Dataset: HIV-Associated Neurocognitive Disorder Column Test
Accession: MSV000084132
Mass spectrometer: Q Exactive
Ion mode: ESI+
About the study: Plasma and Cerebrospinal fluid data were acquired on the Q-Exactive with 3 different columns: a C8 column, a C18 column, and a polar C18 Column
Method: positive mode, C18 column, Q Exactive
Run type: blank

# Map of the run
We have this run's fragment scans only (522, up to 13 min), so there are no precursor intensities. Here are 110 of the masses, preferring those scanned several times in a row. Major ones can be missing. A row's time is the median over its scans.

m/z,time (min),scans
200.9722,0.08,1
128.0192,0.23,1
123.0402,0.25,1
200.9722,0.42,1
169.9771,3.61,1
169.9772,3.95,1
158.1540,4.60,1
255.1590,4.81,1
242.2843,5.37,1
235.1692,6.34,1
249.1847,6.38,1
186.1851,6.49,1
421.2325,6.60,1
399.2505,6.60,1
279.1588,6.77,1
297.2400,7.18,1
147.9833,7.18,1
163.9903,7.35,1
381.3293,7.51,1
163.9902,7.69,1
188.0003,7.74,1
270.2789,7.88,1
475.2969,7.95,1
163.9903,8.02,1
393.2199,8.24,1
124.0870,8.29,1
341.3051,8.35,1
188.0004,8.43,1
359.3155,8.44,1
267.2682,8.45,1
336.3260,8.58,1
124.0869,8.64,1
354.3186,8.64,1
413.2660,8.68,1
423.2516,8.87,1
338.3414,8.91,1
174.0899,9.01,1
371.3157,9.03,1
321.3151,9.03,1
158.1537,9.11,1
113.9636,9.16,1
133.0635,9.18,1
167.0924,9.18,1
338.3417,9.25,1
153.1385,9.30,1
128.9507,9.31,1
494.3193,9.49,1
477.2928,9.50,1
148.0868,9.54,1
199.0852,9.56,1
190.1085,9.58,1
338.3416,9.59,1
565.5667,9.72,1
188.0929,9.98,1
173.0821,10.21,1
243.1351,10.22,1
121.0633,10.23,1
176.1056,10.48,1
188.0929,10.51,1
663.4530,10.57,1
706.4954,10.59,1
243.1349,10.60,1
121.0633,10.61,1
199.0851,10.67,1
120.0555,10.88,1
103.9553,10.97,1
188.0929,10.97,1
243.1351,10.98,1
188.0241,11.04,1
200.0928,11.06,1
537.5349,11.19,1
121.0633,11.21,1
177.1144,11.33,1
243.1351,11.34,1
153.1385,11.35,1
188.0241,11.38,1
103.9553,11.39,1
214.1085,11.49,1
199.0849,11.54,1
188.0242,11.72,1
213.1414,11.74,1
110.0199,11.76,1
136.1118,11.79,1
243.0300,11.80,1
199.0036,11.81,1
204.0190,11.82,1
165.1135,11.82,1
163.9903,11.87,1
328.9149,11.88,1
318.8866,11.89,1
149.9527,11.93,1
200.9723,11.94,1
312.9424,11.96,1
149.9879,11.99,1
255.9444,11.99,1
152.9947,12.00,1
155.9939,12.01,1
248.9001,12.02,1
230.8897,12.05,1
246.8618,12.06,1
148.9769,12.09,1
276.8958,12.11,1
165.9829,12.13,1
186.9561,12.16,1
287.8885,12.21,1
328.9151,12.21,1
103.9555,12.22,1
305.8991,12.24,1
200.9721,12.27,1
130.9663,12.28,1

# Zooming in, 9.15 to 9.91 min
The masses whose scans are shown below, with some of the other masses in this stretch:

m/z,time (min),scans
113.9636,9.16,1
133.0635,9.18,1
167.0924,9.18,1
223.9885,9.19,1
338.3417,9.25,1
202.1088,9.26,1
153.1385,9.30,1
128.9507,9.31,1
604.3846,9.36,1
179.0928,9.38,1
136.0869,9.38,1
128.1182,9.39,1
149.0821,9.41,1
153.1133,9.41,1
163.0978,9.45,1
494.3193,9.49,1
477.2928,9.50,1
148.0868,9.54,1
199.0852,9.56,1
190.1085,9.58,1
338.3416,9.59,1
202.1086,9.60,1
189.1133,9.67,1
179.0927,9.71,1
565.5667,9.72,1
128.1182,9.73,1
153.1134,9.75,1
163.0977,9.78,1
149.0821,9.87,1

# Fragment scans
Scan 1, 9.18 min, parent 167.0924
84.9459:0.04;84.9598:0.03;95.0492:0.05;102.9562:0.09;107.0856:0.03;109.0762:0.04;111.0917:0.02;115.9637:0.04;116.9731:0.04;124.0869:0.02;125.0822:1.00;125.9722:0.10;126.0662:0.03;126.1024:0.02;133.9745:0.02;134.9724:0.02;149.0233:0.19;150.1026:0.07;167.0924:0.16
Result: Tentative composition C7H11N4O+.
Candidates for C7H10N4O [M+H]+, with the chance of each:
CC(=O)Nc1nc(C)nc(C)n1 (in silico) 9%
CC(=O)Nc1nnc(C)c(C)n1 (in silico) 5%
none of these 86%
Annotated peaks:
167.0924 C7H11N4O+ precursor
125.0822 C5H9N4+

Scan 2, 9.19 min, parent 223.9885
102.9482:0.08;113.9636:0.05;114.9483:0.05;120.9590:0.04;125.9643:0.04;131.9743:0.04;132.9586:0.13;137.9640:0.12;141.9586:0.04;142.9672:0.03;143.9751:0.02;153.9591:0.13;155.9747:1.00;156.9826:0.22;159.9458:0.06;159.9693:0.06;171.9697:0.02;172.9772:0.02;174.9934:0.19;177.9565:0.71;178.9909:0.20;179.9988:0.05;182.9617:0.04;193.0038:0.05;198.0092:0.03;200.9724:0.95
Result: Reads as inorganic or metal-containing ion.

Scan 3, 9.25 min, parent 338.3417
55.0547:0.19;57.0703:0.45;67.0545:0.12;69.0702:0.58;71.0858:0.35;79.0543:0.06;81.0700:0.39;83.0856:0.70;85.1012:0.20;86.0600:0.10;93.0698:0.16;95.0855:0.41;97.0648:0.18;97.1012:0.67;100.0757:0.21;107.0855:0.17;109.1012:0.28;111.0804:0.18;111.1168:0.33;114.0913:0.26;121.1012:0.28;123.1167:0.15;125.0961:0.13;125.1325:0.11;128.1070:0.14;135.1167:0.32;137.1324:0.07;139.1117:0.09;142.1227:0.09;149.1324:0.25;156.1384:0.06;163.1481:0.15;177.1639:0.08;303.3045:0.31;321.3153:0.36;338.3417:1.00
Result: Likely formula C22H43NO ([M+H]+, ion C22H44NO+).
Annotated peaks:
338.3417 C22H44NO+ precursor
321.3153 C22H41O+
303.3045 C22H39+
177.1639 C13H21+
163.1481 C12H19+
156.1384 C9H18NO+
149.1324 C11H17+
142.1227 C8H16NO+
139.1117 C9H15O+
137.1324 C10H17+
135.1167 C10H15+
128.1070 C7H14NO+
125.1325 C9H17+
125.0961 C8H13O+
123.1167 C9H15+
121.1012 C9H13+
114.0913 C6H12NO+
111.1168 C8H15+
111.0804 C7H11O+
109.1012 C8H13+
107.0855 C8H11+
100.0757 C5H10NO+
97.1012 C7H13+
97.0648 C6H9O+
95.0855 C7H11+
93.0698 C7H9+
86.0600 C4H8NO+
85.1012 C6H13+
83.0856 C6H11+
81.0700 C6H9+
79.0543 C6H7+
71.0858 C5H11+
69.0702 C5H9+
67.0545 C5H7+
57.0703 C4H9+
55.0547 C4H7+

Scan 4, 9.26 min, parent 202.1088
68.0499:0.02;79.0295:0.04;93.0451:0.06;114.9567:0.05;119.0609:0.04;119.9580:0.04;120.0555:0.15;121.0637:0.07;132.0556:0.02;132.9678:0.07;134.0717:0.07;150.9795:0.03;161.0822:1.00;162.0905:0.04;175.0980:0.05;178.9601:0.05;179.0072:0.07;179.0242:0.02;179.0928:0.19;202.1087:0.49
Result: Composition C10H12N5+; not identified further.
Annotated peaks:
202.1087 C10H12N5+ precursor
175.0980 C9H11N4+
161.0822 C8H9N4+
134.0717 C7H8N3+
120.0555 C6H6N3+
93.0451 C5H5N2+
79.0295 C4H3N2+

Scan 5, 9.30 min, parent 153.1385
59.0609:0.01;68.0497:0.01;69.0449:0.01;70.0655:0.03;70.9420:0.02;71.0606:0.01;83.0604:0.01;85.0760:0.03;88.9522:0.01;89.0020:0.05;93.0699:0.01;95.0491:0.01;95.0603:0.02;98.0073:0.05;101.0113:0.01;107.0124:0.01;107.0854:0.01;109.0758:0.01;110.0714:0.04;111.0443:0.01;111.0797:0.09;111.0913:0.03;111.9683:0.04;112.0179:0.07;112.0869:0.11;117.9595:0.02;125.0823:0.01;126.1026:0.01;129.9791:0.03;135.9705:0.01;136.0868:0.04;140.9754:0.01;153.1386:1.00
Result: Tentative composition C9H17N2+. The call may need more than this one scan.

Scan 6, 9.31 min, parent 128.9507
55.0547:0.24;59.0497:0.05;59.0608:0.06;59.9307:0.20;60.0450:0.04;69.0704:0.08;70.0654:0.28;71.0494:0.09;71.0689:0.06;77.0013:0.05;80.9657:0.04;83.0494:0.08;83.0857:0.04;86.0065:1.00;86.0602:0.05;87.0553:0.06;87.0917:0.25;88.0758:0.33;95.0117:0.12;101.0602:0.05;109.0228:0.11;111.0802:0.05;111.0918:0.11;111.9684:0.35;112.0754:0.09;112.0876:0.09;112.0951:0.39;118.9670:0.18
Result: Formula: undetermined. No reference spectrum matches.

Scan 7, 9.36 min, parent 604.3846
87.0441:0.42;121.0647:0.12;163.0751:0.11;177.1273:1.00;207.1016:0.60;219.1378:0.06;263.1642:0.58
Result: [M+NH4]+ of C34H50O8, probably Cc1cc(CCC(=O)OCCOCCOCCOC(=O)CCc2cc(C)c(O)c(C(C)(C)C)c2)cc(C(C)(C)C)c1O.
Candidates for C34H50O8 [M+NH4]+, with the chance of each:
Cc1cc(CCC(=O)OCCOCCOCCOC(=O)CCc2cc(C)c(O)c(C(C)(C)C)c2)cc(C(C)(C)C)c1O 85%
none of these 15%
Annotated peaks:
263.1642 C16H23O3+
219.1378 C14H19O2+
207.1016 C12H15O3+
177.1273 C12H17O+
163.0751 C10H11O2+
121.0647 C8H9O+
87.0441 C4H7O2+

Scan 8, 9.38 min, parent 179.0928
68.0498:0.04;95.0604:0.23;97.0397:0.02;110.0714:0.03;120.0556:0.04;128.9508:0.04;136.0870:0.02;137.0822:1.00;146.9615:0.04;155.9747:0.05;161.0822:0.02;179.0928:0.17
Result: Composition C8H11N4O+; not identified further.
Annotated peaks:
179.0928 C8H11N4O+ precursor
137.0822 C6H9N4+
95.0604 C5H7N2+
68.0498 C4H6N+

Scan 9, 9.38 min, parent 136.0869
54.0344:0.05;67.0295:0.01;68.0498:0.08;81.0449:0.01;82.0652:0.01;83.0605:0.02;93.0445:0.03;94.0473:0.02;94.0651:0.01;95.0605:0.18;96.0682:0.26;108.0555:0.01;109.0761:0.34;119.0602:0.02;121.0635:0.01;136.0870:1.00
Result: Composition C7H10N3+; not identified further.
Annotated peaks:
136.0870 C7H10N3+ precursor
119.0602 C7H7N2+
109.0761 C6H9N2+
95.0605 C5H7N2+
93.0445 C5H5N2+
83.0605 C4H7N2+
68.0498 C4H6N+
54.0344 C3H4N+

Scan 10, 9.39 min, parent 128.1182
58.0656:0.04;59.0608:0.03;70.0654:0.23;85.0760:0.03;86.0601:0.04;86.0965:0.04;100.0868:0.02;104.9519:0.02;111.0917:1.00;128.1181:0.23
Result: Composition C6H14N3+; not identified further.
Candidates for C6H13N3 [M+H]+, with the chance of each:
(2-methyl-1,4,5,6-tetrahydropyrimidin-6-yl)methanamine, CC1=NCCC(CN)N1 12%
3-(3-aminopropylamino)propanenitrile, N#CCCNCCCN 6%
none of these 82%
Annotated peaks:
128.1181 C6H14N3+ precursor
111.0917 C6H11N2+
86.0965 C5H12N+
70.0654 C4H8N+
58.0656 C3H8N+

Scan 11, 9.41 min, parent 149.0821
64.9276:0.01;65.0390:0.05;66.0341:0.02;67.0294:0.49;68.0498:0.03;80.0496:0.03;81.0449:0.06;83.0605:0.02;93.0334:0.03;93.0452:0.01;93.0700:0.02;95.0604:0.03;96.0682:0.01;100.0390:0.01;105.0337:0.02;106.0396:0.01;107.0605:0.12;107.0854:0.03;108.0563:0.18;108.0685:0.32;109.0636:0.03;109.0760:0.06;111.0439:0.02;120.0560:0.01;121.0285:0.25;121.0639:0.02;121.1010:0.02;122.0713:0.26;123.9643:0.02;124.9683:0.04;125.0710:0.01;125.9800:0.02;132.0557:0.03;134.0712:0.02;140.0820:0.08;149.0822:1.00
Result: Composition C7H9N4+; not identified further.
Annotated peaks:
149.0822 C7H9N4+ precursor
132.0557 C7H6N3+
122.0713 C6H8N3+
109.0760 C6H9N2+
108.0685 C6H8N2+•
108.0563 C5H6N3+
107.0605 C6H7N2+
95.0604 C5H7N2+
83.0605 C4H7N2+
81.0449 C4H5N2+
80.0496 C5H6N+
68.0498 C4H6N+
67.0294 C3H3N2+
65.0390 C5H5+

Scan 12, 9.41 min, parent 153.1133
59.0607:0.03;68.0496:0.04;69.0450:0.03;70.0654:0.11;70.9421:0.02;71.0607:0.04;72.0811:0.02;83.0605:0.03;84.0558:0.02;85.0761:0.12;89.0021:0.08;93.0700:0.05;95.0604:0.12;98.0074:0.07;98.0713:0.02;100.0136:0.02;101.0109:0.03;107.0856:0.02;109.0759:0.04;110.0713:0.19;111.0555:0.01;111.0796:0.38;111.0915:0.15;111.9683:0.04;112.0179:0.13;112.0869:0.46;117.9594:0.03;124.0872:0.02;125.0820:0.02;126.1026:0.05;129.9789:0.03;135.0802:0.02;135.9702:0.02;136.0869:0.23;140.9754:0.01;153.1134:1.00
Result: Composition C7H13N4+; not identified further.
Annotated peaks:
153.1134 C7H13N4+ precursor
136.0869 C7H10N3+
126.1026 C6H12N3+
125.0820 C5H9N4+
112.0869 C5H10N3+
111.0915 C6H11N2+
110.0713 C5H8N3+
109.0759 C6H9N2+
95.0604 C5H7N2+
85.0761 C4H9N2+
84.0558 C3H6N3+
83.0605 C4H7N2+
72.0811 C4H10N+
71.0607 C3H7N2+
70.0654 C4H8N+
69.0450 C3H5N2+
68.0496 C4H6N+
59.0607 C2H7N2+

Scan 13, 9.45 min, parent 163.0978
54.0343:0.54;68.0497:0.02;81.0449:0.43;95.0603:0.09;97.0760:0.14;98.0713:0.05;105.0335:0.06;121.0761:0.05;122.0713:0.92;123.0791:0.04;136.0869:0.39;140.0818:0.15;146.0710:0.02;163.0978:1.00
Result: Composition C8H11N4+; not identified further.
Annotated peaks:
163.0978 C8H11N4+ precursor
136.0869 C7H10N3+
122.0713 C6H8N3+
121.0761 C7H9N2+
98.0713 C4H8N3+
97.0760 C5H9N2+
95.0603 C5H7N2+
81.0449 C4H5N2+
54.0343 C3H4N+

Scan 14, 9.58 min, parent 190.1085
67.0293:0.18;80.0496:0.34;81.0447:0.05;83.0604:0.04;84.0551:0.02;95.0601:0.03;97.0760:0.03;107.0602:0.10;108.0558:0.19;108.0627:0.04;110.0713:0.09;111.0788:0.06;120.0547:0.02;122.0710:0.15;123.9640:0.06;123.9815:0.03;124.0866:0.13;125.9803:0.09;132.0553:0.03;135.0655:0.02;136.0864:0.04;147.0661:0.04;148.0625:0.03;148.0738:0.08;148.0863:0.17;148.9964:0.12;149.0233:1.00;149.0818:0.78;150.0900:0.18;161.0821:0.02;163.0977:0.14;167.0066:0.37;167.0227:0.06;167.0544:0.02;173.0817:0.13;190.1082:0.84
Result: Composition C9H12N5+; not identified further.
Annotated peaks:
190.1082 C9H12N5+ precursor
173.0817 C9H9N4+
163.0977 C8H11N4+
150.0900 C7H10N4+•
149.0818 C7H9N4+
148.0863 C8H10N3+
124.0866 C6H10N3+
122.0710 C6H8N3+
110.0713 C5H8N3+
108.0558 C5H6N3+
107.0602 C6H7N2+
83.0604 C4H7N2+
81.0447 C4H5N2+
80.0496 C5H6N+
67.0293 C3H3N2+

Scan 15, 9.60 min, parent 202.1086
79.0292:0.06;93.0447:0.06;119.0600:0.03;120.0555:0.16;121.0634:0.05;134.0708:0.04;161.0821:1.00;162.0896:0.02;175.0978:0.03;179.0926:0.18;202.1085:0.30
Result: Composition C10H12N5+; not identified further.
Annotated peaks:
202.1085 C10H12N5+ precursor
161.0821 C8H9N4+
134.0708 C7H8N3+
120.0555 C6H6N3+
93.0447 C5H5N2+
79.0292 C4H3N2+

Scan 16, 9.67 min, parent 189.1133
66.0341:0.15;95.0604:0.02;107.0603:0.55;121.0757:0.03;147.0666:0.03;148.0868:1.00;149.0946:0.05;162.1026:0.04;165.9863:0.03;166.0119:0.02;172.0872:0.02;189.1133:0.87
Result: Composition C10H13N4+; not identified further.
Annotated peaks:
189.1133 C10H13N4+ precursor
148.0868 C8H10N3+
107.0603 C6H7N2+
66.0341 C4H4N+

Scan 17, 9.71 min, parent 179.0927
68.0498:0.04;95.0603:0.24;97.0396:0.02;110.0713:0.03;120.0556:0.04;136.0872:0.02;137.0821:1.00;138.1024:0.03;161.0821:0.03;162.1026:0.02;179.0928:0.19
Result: Composition C8H11N4O+; not identified further.
Annotated peaks:
179.0928 C8H11N4O+ precursor
137.0821 C6H9N4+
95.0603 C5H7N2+

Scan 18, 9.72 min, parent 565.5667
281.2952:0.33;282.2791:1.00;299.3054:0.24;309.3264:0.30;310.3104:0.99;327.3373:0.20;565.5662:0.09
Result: Likely formula C36H72N2O2 ([M+H]+, ion C36H73N2O2+).
Candidates for C36H72N2O2 [M+H]+, with the chance of each:
N-[2-(hexadecanoylamino)ethyl]octadecanamide, CCCCCCCCCCCCCCCCCC(=O)NCCNC(=O)CCCCCCCCCCCCCCC 54%
none of these 46%
Annotated peaks:
565.5662 C36H73N2O2+ precursor
327.3373 C20H43N2O+
310.3104 C20H40NO+
309.3264 C20H41N2+
299.3054 C18H39N2O+
282.2791 C18H36NO+
281.2952 C18H37N2+

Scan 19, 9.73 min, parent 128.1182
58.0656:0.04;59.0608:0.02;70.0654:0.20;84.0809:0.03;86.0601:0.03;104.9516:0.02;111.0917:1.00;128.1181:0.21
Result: Composition C6H14N3+; not identified further.
Candidates for C6H13N3 [M+H]+, with the chance of each:
(2-methyl-1,4,5,6-tetrahydropyrimidin-6-yl)methanamine, CC1=NCCC(CN)N1 13%
3-(3-aminopropylamino)propanenitrile, N#CCCNCCCN 6%
none of these 81%
Annotated peaks:
128.1181 C6H14N3+ precursor
111.0917 C6H11N2+
70.0654 C4H8N+

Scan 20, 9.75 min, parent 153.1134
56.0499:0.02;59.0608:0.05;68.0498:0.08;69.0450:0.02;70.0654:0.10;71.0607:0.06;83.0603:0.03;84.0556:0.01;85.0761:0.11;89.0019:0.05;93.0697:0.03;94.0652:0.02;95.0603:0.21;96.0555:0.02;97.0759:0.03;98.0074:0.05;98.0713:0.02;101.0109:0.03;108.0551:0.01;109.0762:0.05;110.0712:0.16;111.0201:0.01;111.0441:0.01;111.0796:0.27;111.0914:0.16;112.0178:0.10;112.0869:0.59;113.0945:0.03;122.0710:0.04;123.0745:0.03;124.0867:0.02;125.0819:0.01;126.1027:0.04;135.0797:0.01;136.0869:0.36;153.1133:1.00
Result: Composition C7H13N4+; not identified further.
Annotated peaks:
153.1133 C7H13N4+ precursor
136.0869 C7H10N3+
126.1027 C6H12N3+
122.0710 C6H8N3+
112.0869 C5H10N3+
111.0914 C6H11N2+
110.0712 C5H8N3+
109.0762 C6H9N2+
97.0759 C5H9N2+
95.0603 C5H7N2+
85.0761 C4H9N2+
83.0603 C4H7N2+
71.0607 C3H7N2+
70.0654 C4H8N+
68.0498 C4H6N+
59.0608 C2H7N2+

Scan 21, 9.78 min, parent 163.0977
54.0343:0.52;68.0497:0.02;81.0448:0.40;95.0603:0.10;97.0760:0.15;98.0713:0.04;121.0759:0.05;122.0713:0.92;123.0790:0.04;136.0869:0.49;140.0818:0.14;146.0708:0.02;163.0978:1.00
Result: Composition C8H11N4+; not identified further.
Annotated peaks:
163.0978 C8H11N4+ precursor
136.0869 C7H10N3+
122.0713 C6H8N3+
121.0759 C7H9N2+
98.0713 C4H8N3+
97.0760 C5H9N2+
95.0603 C5H7N2+
81.0448 C4H5N2+
54.0343 C3H4N+

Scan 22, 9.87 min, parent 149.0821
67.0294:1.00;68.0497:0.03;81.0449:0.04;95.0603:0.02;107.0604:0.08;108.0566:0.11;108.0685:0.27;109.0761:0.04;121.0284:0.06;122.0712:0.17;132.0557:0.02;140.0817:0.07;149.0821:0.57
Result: Composition C7H9N4+; not identified further.
Annotated peaks:
149.0821 C7H9N4+ precursor
122.0712 C6H8N3+
109.0761 C6H9N2+
108.0685 C6H8N2+•
108.0566 C5H6N3+
107.0604 C6H7N2+
81.0449 C4H5N2+
67.0294 C3H3N2+

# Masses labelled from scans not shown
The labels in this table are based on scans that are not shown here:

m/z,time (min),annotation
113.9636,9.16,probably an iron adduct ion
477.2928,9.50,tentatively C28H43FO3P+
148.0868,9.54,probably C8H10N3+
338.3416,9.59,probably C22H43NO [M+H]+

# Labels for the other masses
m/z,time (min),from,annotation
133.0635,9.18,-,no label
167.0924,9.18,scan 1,tentatively C7H11N4O+
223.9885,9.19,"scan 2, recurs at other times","probably an inorganic or metal-containing ion (perhaps background, or a peak's tail)"
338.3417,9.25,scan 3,probably C22H43NO [M+H]+
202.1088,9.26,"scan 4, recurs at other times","C10H12N5+ (perhaps background, or a peak's tail)"
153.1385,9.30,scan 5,tentatively C9H17N2+
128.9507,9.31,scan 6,no label
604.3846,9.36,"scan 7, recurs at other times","likely Cc1cc(CCC(=O)OCCOCCOCCOC(=O)CCc2cc(C)c(O)c(C(C)(C)C)c2)cc(C(C)(C)C)c1O, C34H50O8 [M+NH4]+, usually a lab contaminant (perhaps background, or a peak's tail)"
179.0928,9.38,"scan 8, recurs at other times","C8H11N4O+ (perhaps background, or a peak's tail)"
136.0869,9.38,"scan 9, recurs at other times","C7H10N3+ (perhaps background, or a peak's tail)"
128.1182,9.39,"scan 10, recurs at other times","C6H14N3+ (perhaps background, or a peak's tail)"
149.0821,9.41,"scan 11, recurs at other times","C7H9N4+ (perhaps background, or a peak's tail)"
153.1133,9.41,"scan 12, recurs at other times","C7H13N4+ (perhaps background, or a peak's tail)"
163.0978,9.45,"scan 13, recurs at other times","C8H11N4+ (perhaps background, or a peak's tail)"
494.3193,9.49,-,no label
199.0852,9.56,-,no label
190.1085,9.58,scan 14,C9H12N5+
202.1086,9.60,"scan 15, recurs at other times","C10H12N5+ (perhaps background, or a peak's tail)"
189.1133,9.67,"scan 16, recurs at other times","C10H13N4+ (perhaps background, or a peak's tail)"
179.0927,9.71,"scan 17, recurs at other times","C8H11N4O+ (perhaps background, or a peak's tail)"
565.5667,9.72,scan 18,probably C36H72N2O2 [M+H]+
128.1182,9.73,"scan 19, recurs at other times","C6H14N3+ (perhaps background, or a peak's tail)"
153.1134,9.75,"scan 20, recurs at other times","C7H13N4+ (perhaps background, or a peak's tail)"
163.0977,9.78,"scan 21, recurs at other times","C8H11N4+ (perhaps background, or a peak's tail)"
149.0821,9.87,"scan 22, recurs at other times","C7H9N4+ (perhaps background, or a peak's tail)"